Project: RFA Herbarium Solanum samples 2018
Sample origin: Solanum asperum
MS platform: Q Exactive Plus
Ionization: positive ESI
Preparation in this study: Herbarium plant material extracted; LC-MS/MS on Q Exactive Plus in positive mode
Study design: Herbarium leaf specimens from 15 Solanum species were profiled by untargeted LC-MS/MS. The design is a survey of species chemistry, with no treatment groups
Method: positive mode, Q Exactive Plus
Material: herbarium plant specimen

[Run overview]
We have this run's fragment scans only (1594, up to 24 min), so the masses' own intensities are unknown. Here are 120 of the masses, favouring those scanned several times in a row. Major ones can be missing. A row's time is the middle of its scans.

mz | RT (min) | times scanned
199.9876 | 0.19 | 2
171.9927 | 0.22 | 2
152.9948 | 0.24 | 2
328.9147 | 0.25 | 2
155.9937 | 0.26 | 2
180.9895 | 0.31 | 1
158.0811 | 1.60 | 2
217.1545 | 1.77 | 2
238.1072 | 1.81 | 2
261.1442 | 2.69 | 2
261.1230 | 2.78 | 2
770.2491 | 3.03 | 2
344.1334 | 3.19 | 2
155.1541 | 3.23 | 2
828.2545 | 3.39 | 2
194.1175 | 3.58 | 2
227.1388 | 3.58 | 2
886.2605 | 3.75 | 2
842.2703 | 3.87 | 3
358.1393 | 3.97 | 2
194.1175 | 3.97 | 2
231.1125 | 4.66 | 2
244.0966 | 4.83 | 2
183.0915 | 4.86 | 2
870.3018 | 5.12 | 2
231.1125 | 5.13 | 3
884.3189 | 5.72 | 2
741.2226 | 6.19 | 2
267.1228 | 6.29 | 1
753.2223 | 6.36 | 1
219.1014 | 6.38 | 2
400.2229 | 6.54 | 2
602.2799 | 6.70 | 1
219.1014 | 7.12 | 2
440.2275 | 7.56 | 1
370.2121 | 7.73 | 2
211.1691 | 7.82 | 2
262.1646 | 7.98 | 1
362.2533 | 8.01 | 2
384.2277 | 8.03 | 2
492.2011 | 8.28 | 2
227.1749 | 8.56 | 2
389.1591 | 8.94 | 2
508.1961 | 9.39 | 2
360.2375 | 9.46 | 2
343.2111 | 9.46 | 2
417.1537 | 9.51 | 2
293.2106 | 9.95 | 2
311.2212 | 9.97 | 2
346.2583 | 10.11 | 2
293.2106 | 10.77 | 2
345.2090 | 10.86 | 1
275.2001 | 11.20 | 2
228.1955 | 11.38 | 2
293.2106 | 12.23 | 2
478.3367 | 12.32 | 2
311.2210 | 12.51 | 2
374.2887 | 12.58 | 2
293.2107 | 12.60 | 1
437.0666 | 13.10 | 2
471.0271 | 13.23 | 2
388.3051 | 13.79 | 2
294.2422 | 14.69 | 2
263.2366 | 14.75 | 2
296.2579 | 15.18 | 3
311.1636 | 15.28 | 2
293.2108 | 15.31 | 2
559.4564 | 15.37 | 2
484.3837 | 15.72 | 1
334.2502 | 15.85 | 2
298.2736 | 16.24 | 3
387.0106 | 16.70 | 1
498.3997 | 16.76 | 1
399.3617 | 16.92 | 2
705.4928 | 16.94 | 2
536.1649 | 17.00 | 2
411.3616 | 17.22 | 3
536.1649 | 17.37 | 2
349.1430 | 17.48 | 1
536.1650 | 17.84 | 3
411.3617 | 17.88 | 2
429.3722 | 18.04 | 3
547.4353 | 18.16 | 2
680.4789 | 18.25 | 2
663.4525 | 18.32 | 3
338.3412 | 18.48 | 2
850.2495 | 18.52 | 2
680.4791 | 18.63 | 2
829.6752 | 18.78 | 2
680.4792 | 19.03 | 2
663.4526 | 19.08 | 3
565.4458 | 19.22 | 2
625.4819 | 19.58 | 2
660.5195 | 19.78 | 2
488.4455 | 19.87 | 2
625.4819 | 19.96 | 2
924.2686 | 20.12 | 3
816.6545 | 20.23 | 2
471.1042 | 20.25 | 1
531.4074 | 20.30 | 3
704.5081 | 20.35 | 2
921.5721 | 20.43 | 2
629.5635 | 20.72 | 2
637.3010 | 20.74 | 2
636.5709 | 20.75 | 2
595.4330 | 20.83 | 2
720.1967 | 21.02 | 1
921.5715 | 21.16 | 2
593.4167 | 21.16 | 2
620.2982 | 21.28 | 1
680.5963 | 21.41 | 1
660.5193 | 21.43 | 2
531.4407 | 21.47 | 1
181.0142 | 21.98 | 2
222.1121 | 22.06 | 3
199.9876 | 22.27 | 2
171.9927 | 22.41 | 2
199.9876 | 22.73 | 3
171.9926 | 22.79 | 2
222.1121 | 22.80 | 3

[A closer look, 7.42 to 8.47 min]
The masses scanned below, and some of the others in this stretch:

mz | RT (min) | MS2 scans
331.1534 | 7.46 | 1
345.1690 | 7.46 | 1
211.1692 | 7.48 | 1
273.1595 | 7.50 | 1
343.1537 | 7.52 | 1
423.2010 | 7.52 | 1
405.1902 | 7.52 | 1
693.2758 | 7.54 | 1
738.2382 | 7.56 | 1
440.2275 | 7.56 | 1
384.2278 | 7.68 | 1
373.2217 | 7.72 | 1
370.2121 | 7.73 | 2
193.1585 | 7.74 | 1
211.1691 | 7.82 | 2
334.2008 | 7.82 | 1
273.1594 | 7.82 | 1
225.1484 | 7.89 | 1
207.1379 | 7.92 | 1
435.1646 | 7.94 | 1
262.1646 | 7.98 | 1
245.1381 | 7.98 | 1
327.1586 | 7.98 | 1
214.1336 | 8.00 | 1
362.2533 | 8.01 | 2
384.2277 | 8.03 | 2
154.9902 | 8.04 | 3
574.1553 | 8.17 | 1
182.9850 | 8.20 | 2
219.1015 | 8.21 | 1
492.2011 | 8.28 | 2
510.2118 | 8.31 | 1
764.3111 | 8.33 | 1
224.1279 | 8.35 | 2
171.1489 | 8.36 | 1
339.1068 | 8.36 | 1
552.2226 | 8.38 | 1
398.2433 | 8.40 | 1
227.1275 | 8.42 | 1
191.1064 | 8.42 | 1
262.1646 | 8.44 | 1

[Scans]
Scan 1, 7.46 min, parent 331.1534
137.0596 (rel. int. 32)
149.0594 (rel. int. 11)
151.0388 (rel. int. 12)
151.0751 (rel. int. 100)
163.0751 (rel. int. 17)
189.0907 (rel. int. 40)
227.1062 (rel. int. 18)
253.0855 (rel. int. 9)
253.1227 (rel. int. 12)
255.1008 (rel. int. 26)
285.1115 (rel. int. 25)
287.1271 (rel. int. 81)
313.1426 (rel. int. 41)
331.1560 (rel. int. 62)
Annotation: Assigned product ions: 313.1426 C19H21O4+, 287.1271 C17H19O4+, 189.0907 C12H13O2+, 151.0751 C9H11O2+. Level 3: C19H22O5 | [M+H]+ | Tetrahydrosappanone A Trimethyl Ether or isomer | COc1ccc2c(c1)OCC(Cc1ccc(OC)c(OC)c1)C2O

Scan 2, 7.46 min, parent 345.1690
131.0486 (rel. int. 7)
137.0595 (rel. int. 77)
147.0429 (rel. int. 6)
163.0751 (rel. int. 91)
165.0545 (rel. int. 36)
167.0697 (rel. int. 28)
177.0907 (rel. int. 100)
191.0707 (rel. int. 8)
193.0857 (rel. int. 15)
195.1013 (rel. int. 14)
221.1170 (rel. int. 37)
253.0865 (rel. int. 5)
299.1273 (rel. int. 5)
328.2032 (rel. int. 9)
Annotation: Fragments: 177.0907 C11H13O2+, 163.0751 C10H11O2+. Composition C20H25O5+; not identified further. Confidence 1.00.

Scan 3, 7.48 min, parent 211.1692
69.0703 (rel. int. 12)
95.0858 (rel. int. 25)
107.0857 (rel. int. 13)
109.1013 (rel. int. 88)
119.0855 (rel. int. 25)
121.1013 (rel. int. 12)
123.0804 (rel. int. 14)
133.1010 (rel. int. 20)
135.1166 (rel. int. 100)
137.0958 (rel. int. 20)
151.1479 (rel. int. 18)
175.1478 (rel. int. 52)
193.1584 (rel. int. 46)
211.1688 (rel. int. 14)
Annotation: Assigned ions: 175.1478 C13H19+, 135.1166 C10H15+, 109.1013 C8H13+. Composition C13H23O2+; not identified further. Confidence 1.00.

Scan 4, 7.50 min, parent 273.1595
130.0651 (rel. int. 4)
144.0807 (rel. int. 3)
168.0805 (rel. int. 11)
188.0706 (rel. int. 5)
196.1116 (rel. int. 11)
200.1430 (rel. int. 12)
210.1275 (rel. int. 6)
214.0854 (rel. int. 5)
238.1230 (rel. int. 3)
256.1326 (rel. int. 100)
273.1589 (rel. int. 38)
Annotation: Fragment formulas: 256.1326 C16H18NO2+, 200.1430 C14H18N+, 168.0805 C12H10N+. C16H21N2O2+; most likely C16H20N2O2 as [M+H]+. No structure assigned. Confidence 0.88.
Ranked candidates for C16H20N2O2 [M+H]+:
CCCCC1NC(C(=O)O)Cc2c1[nH]c1ccccc21 (46%)
CC(C)CC1NC(C(=O)O)Cc2c1[nH]c1ccccc21 (16%)
something else (38%)

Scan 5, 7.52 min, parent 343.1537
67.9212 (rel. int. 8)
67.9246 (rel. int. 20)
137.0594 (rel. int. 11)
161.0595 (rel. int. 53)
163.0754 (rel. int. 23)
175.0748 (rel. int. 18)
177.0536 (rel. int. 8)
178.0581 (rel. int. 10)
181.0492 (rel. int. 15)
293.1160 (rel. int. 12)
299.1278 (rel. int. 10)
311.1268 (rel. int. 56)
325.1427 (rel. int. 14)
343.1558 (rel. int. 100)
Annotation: Tentative formulas, best first: C20H23O5+ 0.96. Under C20H23O5+: fragments: 311.1268 C19H19O4+, 163.0754 C10H11O2+, 161.0595 C10H9O2+. Neutral losses: H2O to 325.1427, CH4O to 311.1268.

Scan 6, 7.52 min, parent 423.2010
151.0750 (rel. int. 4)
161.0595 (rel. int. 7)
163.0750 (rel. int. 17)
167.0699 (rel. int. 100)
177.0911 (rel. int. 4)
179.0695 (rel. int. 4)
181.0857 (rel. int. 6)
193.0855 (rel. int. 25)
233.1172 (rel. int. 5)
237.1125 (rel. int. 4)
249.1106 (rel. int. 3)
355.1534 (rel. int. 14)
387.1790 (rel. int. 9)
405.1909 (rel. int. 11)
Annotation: Fragments: 355.1534 C21H23O5+, 193.0855 C11H13O3+, 167.0699 C9H11O3+, 163.0750 C10H11O2+. Tentatively 5,5'-Dimethoxysecoisolariciresinol, COc1cc(CC(CO)C(CO)Cc2cc(OC)c(O)c(OC)c2)cc(OC)c1O or a related isomer (C22H30O8, [M+H]+). Confidence 0.52.
Ranked candidates for C22H30O8 [M+H]+:
5,5'-Dimethoxysecoisolariciresinol, COc1cc(CC(CO)C(CO)Cc2cc(OC)c(O)c(OC)c2)cc(OC)c1O (33%)
COc1cc(CC(O)C(O)CC(O)CCc2cc(OC)c(O)c(OC)c2)ccc1O (4%)
something else (63%)

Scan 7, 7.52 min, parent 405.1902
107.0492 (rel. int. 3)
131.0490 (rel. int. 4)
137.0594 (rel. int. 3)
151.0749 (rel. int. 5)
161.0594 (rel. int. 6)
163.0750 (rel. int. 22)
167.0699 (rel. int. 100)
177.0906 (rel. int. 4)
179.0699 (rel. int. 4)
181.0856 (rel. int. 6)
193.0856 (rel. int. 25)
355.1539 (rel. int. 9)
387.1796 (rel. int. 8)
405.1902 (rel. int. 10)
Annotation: Elutes with scan 6, and together they fit one molecule, C22H30O8, as [M+H]+ there and [M+H-H2O]+ here. So this ion is probably C22H29O7+.

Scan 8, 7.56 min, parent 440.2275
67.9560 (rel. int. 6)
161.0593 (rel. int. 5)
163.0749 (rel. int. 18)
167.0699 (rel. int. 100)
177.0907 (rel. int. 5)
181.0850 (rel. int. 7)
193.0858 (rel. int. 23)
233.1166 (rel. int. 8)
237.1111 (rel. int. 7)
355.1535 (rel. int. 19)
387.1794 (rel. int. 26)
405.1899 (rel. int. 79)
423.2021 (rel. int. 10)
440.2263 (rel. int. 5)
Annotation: Comes out with scan 6, and the two masses fit one molecule, C22H30O8, as [M+H]+ there and [M+NH4]+ here. Tentatively 5,5'-Dimethoxysecoisolariciresinol, COc1cc(CC(CO)C(CO)Cc2cc(OC)c(O)c(OC)c2)cc(OC)c1O (C22H30O8, [M+NH4]+). Confidence 0.52.
Ranked candidates for C22H30O8 [M+NH4]+:
5,5'-Dimethoxysecoisolariciresinol, COc1cc(CC(CO)C(CO)Cc2cc(OC)c(O)c(OC)c2)cc(OC)c1O (52%)
something else (48%)

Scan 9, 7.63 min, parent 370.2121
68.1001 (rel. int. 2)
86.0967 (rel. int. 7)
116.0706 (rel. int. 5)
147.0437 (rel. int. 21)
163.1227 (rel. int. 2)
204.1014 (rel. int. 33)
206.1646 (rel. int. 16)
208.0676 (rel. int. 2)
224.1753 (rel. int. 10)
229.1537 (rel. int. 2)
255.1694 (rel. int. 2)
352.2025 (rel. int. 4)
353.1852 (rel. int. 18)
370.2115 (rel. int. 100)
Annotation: Assigned product ions: 353.1852 C21H25N2O3+, 206.1646 C12H20N3+, 204.1014 C12H14NO2+, 147.0437 C9H7O2+. C21H28N3O3+; most likely C21H27N3O3 as [M+H]+. No structure assigned. Confidence 0.86.

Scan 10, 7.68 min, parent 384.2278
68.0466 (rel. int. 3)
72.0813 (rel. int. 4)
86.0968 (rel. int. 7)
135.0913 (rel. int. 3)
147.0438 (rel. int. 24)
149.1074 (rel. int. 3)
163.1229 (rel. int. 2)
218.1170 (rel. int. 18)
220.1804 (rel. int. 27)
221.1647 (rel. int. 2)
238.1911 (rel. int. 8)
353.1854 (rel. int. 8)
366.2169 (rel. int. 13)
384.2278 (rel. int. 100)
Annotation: Assigned product ions: 366.2169 C22H28N3O2+, 220.1804 C13H22N3+, 218.1170 C13H16NO2+, 147.0438 C9H7O2+. Composition C22H30N3O3+; not identified further. Confidence 0.98.

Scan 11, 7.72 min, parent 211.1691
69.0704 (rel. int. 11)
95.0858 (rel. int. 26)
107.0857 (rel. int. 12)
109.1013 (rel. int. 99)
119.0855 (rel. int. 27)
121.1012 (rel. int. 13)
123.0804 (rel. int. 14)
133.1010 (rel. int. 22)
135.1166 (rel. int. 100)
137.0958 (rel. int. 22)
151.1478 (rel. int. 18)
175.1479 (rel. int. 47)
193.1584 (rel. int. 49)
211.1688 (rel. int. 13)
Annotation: Fragments: 193.1584 C13H21O+, 135.1166 C10H15+, 109.1013 C8H13+. Composition C13H23O2+; not identified further. May be an in-source fragment. Confidence 1.00.

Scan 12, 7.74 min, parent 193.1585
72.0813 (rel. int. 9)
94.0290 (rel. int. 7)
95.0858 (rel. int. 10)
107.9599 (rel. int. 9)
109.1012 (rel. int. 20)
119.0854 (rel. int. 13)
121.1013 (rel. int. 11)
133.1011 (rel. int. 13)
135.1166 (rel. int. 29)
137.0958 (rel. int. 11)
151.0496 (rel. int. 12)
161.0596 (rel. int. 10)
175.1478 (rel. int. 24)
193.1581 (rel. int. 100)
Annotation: Fragment formulas: 175.1478 C13H19+, 135.1166 C10H15+, 119.0854 C9H11+, 109.1012 C8H13+. Composition C13H21O+; not identified further. May be an in-source fragment. Confidence 1.00.

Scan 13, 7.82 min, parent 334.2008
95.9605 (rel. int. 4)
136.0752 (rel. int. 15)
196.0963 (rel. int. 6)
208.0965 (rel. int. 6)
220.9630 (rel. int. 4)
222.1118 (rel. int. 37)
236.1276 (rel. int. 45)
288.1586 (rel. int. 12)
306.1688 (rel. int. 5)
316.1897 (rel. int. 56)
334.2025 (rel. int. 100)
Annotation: Fragment formulas: 316.1897 C19H26NO3+, 236.1276 C13H18NO3+. C19H28NO4+; most likely C19H27NO4 as [M+H]+. No structure assigned. Confidence 1.00.

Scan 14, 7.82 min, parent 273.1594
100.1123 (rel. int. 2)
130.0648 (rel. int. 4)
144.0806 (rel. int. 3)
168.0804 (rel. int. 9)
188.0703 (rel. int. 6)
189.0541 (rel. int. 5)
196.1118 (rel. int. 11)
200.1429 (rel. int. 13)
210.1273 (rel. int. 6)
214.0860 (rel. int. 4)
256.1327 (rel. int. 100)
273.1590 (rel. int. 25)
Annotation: Peaks explained: 256.1327 C16H18NO2+, 210.1273 C15H16N+, 200.1429 C14H18N+, 196.1118 C14H14N+, 188.0703 C11H10NO2+, 168.0804 C12H10N+. C16H21N2O2+; most likely C16H20N2O2 as [M+H]+. No structure assigned. Confidence 0.88.
Ranked candidates for C16H20N2O2 [M+H]+:
CCCCC1NC(C(=O)O)Cc2c1[nH]c1ccccc21 (46%)
CC(C)CC1NC(C(=O)O)Cc2c1[nH]c1ccccc21 (16%)
something else (38%)

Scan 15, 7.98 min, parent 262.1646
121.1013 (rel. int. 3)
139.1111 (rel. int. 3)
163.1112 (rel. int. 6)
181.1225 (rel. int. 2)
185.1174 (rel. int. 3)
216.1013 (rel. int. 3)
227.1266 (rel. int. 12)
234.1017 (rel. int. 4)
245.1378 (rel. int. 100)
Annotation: Fragment formulas: 245.1378 C12H21O5+, 163.1112 C11H15O+. Composition C12H24NO5+; not identified further. Confidence 1.00.

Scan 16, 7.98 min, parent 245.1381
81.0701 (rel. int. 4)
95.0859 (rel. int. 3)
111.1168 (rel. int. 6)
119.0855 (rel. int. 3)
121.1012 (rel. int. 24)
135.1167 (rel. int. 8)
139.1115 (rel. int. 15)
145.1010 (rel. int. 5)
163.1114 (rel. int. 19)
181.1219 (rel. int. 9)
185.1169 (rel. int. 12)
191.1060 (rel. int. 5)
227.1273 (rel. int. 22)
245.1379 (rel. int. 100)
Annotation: Assigned product ions: 227.1273 C12H19O4+, 121.1012 C9H13+. Composition C12H21O5+; not identified further. Confidence 1.00.

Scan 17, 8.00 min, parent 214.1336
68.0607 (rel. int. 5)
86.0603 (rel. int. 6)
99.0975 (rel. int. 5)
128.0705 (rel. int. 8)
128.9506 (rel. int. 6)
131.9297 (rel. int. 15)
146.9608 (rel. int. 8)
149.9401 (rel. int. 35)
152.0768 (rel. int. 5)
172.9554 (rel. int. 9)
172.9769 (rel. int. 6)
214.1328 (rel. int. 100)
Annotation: Not annotated.

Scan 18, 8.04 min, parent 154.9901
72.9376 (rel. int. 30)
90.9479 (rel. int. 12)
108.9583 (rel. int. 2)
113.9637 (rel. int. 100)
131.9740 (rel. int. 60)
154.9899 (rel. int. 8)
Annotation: Likely inorganic or metal-containing ion. Confidence 0.80.

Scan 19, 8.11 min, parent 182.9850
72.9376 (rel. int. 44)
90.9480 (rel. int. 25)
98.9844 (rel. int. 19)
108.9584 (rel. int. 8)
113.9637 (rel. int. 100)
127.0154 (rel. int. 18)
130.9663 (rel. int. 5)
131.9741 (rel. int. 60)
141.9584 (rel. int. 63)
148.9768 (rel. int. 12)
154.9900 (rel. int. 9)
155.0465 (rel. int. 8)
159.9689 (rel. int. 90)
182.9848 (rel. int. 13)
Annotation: Likely inorganic or metal-containing ion. Confidence 0.80.

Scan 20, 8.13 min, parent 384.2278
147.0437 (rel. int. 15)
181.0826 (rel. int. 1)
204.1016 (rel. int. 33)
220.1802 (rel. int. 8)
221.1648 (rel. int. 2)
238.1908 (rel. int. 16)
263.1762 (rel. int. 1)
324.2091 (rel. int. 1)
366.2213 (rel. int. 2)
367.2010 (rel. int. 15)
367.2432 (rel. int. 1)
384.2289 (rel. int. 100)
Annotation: Composition C22H30N3O3+; not identified further. This scan alone may not settle the call. Confidence 0.93.

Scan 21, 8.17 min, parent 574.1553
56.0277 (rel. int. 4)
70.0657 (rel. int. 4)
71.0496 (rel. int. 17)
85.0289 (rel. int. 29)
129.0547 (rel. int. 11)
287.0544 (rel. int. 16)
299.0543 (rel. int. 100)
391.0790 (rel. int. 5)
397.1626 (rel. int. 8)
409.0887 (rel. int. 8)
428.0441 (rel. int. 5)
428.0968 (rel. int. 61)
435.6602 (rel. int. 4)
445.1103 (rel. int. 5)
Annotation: Tentative formulas, best first: C28H32NO8S2+ 0.57. Top candidate: [M+H]+ of C28H31NO8S2. Under C28H32NO8S2+: assigned ions: 428.0968 C22H22NO4S2+, 299.0543 C16H11O6+, 85.0289 C4H5O2+. Neutral losses: C6H10O4 to 428.0968.

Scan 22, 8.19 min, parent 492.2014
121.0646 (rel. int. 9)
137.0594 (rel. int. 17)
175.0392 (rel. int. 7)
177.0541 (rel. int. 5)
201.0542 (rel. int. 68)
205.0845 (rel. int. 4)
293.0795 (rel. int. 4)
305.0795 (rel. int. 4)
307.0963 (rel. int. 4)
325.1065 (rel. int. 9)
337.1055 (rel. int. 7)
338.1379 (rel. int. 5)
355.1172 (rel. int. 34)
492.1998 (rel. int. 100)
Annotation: Fragments: 355.1172 C20H19O6+, 325.1065 C19H17O5+, 201.0542 C12H9O3+, 175.0392 C10H7O3+, 137.0594 C8H9O2+, 121.0646 C8H9O+. Composition C28H30NO7+; not identified further. Confidence 0.97.

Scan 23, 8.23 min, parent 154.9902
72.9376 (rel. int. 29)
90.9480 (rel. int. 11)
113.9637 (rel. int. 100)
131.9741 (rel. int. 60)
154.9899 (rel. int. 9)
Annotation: Likely inorganic or metal-containing ion. Confidence 0.80.

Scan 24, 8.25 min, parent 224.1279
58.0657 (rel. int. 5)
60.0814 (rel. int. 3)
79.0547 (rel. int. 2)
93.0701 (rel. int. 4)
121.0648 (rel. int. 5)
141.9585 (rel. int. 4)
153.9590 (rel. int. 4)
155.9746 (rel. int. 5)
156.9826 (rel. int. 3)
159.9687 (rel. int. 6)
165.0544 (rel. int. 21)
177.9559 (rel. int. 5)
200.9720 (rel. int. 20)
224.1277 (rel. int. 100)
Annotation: Peaks explained: 165.0544 C9H9O3+, 121.0648 C8H9O+, 93.0701 C7H9+, 79.0547 C6H7+, 60.0814 C3H10N+, 58.0657 C3H8N+. Tentative composition C12H18NO3+.

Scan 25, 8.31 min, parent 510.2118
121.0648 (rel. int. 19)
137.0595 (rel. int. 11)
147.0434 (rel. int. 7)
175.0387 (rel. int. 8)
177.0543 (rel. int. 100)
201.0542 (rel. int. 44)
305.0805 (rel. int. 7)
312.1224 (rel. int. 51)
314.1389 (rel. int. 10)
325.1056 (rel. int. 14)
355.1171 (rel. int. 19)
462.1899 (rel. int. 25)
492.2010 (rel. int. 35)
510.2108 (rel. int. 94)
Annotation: Fragment formulas: 492.2010 C28H30NO7+, 312.1224 C18H18NO4+, 201.0542 C12H9O3+, 177.0543 C10H9O3+. Likely Erythro-canabisine H, COc1cc(C(O)C(CO)Oc2ccc(C=CC(=O)NCCc3ccc(O)cc3)cc2OC)ccc1O (C28H31NO8, [M+H]+). Confidence 0.74.
Ranked candidates for C28H31NO8 [M+H]+:
Erythro-canabisine H, COc1cc(C(O)C(CO)Oc2ccc(C=CC(=O)NCCc3ccc(O)cc3)cc2OC)ccc1O (74%)
something else (26%)

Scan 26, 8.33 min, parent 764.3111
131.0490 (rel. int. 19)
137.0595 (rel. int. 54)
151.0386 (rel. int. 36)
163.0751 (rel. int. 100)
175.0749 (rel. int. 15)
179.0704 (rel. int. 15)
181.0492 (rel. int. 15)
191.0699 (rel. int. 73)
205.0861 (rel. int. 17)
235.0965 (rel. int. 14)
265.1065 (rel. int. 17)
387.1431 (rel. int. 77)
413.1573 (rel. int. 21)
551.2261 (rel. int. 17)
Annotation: Peaks explained: 387.1431 C21H23O7+, 191.0699 C11H11O3+, 163.0751 C10H11O2+, 137.0595 C8H9O2+. C37H50NO16+; most likely C37H46O16 as [M+NH4]+. No structure assigned. Confidence 0.97.

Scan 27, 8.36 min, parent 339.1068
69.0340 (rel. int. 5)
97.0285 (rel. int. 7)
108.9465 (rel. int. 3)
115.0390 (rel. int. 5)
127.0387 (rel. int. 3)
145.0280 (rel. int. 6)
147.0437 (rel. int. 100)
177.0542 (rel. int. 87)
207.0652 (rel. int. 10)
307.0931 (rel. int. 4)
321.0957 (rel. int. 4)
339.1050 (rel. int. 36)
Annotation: Assigned product ions: 177.0542 C10H9O3+, 147.0437 C9H7O2+. Composition C16H19O8+; not identified further. Confidence 1.00.

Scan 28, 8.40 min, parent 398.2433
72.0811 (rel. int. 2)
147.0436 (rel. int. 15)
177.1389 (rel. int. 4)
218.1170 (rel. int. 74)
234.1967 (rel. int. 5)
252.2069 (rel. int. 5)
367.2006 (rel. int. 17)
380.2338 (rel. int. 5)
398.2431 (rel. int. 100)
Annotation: Peaks explained: 367.2006 C22H27N2O3+, 218.1170 C13H16NO2+. C23H32N3O3+; most likely C23H31N3O3 as [M+H]+. No structure assigned. Confidence 0.90.

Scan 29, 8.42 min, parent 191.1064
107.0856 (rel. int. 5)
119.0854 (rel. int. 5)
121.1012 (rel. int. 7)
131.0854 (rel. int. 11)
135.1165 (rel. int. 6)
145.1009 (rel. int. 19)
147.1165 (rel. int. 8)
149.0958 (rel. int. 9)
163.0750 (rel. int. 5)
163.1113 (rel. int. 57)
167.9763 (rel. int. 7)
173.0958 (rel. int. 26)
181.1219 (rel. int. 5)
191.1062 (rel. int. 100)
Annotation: Assigned product ions: 173.0958 C12H13O+, 163.1113 C11H15O+, 145.1009 C11H13+. Composition C12H15O2+; not identified further. Confidence 1.00.

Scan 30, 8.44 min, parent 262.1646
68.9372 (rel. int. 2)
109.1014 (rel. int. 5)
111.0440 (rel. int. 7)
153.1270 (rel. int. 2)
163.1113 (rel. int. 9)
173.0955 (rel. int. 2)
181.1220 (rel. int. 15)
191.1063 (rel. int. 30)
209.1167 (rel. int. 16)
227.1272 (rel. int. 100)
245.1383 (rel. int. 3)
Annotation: Fragment formulas: 227.1272 C12H19O4+, 209.1167 C12H17O3+, 191.1063 C12H15O2+. Composition C12H24NO5+; not identified further. Confidence 1.00.

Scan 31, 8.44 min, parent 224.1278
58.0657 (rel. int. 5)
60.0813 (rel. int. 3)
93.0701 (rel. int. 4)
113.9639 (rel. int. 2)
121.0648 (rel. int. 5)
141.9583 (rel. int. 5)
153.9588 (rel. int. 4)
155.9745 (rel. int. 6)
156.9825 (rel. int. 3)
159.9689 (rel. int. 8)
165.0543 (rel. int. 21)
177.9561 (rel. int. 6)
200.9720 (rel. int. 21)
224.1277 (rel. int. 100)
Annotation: Fragment formulas: 165.0543 C9H9O3+, 121.0648 C8H9O+. Tentative composition C12H18NO3+.

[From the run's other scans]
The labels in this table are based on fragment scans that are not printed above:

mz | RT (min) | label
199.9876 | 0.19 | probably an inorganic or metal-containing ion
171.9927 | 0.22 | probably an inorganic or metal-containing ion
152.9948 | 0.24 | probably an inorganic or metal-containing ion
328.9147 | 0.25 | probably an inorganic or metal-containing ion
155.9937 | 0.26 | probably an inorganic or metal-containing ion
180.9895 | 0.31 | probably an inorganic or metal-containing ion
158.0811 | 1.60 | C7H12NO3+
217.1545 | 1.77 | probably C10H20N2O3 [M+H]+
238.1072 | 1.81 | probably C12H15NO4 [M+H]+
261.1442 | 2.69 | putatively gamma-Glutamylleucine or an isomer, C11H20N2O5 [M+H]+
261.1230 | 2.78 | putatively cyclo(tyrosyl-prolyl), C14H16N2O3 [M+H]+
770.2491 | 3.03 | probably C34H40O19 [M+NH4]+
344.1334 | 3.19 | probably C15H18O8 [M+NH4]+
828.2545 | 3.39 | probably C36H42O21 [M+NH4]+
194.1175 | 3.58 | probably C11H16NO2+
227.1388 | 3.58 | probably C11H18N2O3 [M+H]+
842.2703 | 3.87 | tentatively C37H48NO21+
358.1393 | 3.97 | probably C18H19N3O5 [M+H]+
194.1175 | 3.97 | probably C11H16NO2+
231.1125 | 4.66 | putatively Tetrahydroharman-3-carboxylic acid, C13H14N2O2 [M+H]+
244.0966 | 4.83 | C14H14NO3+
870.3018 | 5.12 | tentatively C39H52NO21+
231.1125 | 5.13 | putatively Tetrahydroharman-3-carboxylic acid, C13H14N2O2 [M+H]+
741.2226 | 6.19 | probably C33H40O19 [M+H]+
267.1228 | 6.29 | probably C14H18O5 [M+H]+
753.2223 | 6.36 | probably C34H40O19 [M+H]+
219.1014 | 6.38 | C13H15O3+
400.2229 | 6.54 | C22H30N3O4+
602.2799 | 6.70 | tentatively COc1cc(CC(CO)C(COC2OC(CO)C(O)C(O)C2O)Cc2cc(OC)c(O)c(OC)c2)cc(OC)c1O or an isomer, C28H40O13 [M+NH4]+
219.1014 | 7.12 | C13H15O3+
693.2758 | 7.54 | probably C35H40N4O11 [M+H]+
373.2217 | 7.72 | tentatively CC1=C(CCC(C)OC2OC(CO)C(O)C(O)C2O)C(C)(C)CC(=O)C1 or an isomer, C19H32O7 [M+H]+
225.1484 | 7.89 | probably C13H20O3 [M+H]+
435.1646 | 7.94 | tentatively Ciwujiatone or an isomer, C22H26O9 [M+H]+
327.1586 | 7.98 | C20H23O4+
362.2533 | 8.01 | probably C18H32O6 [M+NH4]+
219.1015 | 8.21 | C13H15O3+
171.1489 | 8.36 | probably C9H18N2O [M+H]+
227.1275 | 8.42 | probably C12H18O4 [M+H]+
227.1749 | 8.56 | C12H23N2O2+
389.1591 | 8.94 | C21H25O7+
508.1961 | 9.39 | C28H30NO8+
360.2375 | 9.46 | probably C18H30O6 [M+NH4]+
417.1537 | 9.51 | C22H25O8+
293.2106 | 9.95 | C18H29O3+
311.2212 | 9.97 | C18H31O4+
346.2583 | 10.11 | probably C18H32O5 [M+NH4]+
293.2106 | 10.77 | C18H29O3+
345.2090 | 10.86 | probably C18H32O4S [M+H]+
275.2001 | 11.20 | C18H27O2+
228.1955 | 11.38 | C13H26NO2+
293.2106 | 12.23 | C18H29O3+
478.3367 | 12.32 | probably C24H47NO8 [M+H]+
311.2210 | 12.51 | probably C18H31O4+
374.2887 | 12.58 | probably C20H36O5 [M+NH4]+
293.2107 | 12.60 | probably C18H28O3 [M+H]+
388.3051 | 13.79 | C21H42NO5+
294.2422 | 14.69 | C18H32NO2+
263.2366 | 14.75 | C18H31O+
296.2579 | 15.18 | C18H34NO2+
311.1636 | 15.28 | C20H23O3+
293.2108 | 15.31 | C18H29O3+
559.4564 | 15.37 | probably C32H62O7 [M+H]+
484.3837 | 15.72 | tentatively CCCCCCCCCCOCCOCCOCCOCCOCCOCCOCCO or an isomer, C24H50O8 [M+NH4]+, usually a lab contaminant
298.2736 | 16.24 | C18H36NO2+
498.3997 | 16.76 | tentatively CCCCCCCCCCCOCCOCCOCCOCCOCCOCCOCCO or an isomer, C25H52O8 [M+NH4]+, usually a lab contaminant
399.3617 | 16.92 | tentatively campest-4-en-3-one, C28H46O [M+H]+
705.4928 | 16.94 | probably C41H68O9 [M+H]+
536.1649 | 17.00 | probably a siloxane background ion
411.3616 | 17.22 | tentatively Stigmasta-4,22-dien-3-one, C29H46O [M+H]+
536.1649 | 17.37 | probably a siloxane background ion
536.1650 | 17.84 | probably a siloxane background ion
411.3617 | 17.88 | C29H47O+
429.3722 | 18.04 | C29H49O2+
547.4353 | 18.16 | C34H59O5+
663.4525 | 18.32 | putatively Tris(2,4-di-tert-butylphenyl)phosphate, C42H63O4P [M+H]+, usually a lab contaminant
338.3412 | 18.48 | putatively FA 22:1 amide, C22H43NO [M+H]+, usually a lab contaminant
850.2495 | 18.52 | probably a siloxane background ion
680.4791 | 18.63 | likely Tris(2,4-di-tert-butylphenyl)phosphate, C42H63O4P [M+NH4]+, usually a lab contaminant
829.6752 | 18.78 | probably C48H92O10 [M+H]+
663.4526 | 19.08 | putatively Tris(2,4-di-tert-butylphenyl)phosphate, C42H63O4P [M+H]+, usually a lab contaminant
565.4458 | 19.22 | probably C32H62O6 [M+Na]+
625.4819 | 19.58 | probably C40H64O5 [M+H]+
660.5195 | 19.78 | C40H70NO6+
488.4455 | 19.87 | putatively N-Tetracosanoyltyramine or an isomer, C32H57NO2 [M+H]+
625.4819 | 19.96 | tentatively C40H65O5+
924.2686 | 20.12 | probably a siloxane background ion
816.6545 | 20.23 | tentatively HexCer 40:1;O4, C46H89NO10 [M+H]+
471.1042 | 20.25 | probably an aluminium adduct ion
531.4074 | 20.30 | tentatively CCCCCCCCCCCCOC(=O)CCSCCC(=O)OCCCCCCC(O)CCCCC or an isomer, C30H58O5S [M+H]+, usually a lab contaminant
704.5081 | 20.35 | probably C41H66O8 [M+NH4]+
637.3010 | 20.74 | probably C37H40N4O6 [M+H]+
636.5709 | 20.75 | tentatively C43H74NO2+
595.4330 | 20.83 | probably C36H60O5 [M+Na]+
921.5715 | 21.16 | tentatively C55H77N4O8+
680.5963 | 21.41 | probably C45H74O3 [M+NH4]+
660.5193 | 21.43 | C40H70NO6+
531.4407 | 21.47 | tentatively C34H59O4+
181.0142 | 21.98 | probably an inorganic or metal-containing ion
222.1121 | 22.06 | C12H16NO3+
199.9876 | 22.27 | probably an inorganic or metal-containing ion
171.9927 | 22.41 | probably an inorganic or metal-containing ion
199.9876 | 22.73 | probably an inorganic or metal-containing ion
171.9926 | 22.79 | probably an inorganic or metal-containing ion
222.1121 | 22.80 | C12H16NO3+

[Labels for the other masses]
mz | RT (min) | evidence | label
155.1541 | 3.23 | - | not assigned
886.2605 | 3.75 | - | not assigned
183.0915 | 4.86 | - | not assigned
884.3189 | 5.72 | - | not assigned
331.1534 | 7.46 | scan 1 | tentatively Tetrahydrosappanone A Trimethyl Ether or an isomer, C19H22O5 [M+H]+
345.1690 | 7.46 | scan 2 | C20H25O5+
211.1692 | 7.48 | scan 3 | C13H23O2+
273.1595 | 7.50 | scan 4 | probably C16H20N2O2 [M+H]+
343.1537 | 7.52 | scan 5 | not assigned
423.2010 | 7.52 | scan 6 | tentatively 5,5'-Dimethoxysecoisolariciresinol or an isomer, C22H30O8 [M+H]+
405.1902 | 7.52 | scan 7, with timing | probably [M+H-H2O]+ of the molecule that gives 423.2010 (tentatively 5,5'-Dimethoxysecoisolariciresinol or an isomer)
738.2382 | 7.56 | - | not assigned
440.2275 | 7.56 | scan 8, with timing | probably [M+NH4]+ of the molecule that gives 423.2010 (tentatively 5,5'-Dimethoxysecoisolariciresinol or an isomer)
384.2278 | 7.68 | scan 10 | C22H30N3O3+
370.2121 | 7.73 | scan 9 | probably C21H27N3O3 [M+H]+
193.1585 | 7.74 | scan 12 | C13H21O+
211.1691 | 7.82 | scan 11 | C13H23O2+
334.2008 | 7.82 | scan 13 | probably C19H27NO4 [M+H]+
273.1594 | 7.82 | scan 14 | probably C16H20N2O2 [M+H]+
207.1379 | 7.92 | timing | probably [M+H-H2O]+ of the molecule that gives 225.1484 (C13H20O3)
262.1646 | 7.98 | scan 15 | C12H24NO5+
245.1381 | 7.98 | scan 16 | C12H21O5+
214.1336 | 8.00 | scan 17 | not assigned
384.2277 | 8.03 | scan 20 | probably C22H30N3O3+
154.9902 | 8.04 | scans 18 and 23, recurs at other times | probably an inorganic or metal-containing ion (perhaps background, or a peak's tail)
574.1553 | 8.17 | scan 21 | not assigned
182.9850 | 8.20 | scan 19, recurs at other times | probably an inorganic or metal-containing ion (perhaps background, or a peak's tail)
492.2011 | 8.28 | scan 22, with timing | probably [M+H-H2O]+ of the molecule that gives 510.2118 (likely Erythro-canabisine H)
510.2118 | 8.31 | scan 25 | likely Erythro-canabisine H, C28H31NO8 [M+H]+
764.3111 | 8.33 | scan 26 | probably C37H46O16 [M+NH4]+
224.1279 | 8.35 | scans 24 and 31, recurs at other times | tentatively C12H18NO3+ (perhaps background, or a peak's tail)
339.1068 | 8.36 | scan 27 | C16H19O8+
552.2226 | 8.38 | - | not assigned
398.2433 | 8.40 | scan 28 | probably C23H31N3O3 [M+H]+
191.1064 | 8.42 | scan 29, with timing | probably [M+H-2H2O]+ of the molecule that gives 227.1275 (C12H18O4)
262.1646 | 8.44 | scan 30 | C12H24NO5+
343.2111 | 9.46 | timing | probably [M+H]+ of the molecule that gives 360.2375 (C18H30O6)
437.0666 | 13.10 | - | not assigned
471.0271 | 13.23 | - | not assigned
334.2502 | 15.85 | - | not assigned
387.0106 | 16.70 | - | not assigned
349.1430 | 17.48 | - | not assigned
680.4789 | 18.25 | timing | probably [M+NH4]+ of the molecule that gives 663.4525 (putatively Tris(2,4-di-tert-butylphenyl)phosphate), usually a lab contaminant
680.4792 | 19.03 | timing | probably [M+NH4]+ of the molecule that gives 663.4526 (putatively Tris(2,4-di-tert-butylphenyl)phosphate), usually a lab contaminant
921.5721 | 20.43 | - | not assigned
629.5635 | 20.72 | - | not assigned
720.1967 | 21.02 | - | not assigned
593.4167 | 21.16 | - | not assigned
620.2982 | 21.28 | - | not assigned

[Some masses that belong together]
- At 7.52 min, 3 masses probably come from one molecule, tentatively 5,5'-Dimethoxysecoisolariciresinol or an isomer (C22H30O8): 423.2010 [M+H]+, 440.2275 [M+NH4]+ and 405.1902 [M+H-H2O]+.
- At 7.89 min, 2 masses probably come from one molecule, C13H20O3: 225.1484 [M+H]+ and 207.1379 [M+H-H2O]+.
- At 8.31 min, 2 masses probably come from one molecule, likely Erythro-canabisine H (C28H31NO8): 510.2118 [M+H]+ and 492.2011 [M+H-H2O]+.
- At 8.42 min, 2 masses probably come from one molecule, C12H18O4: 227.1275 [M+H]+ and 191.1064 [M+H-2H2O]+.
- At 9.46 min, 2 masses probably come from one molecule, C18H30O6: 360.2375 [M+NH4]+ and 343.2111 [M+H]+.
- At 18.32 min, 2 masses probably come from one molecule, putatively Tris(2,4-di-tert-butylphenyl)phosphate (C42H63O4P), usually a lab contaminant: 663.4525 [M+H]+ and 680.4789 [M+NH4]+.
- At 19.08 min, 2 masses probably come from one molecule, putatively Tris(2,4-di-tert-butylphenyl)phosphate (C42H63O4P), usually a lab contaminant: 663.4526 [M+H]+ and 680.4792 [M+NH4]+.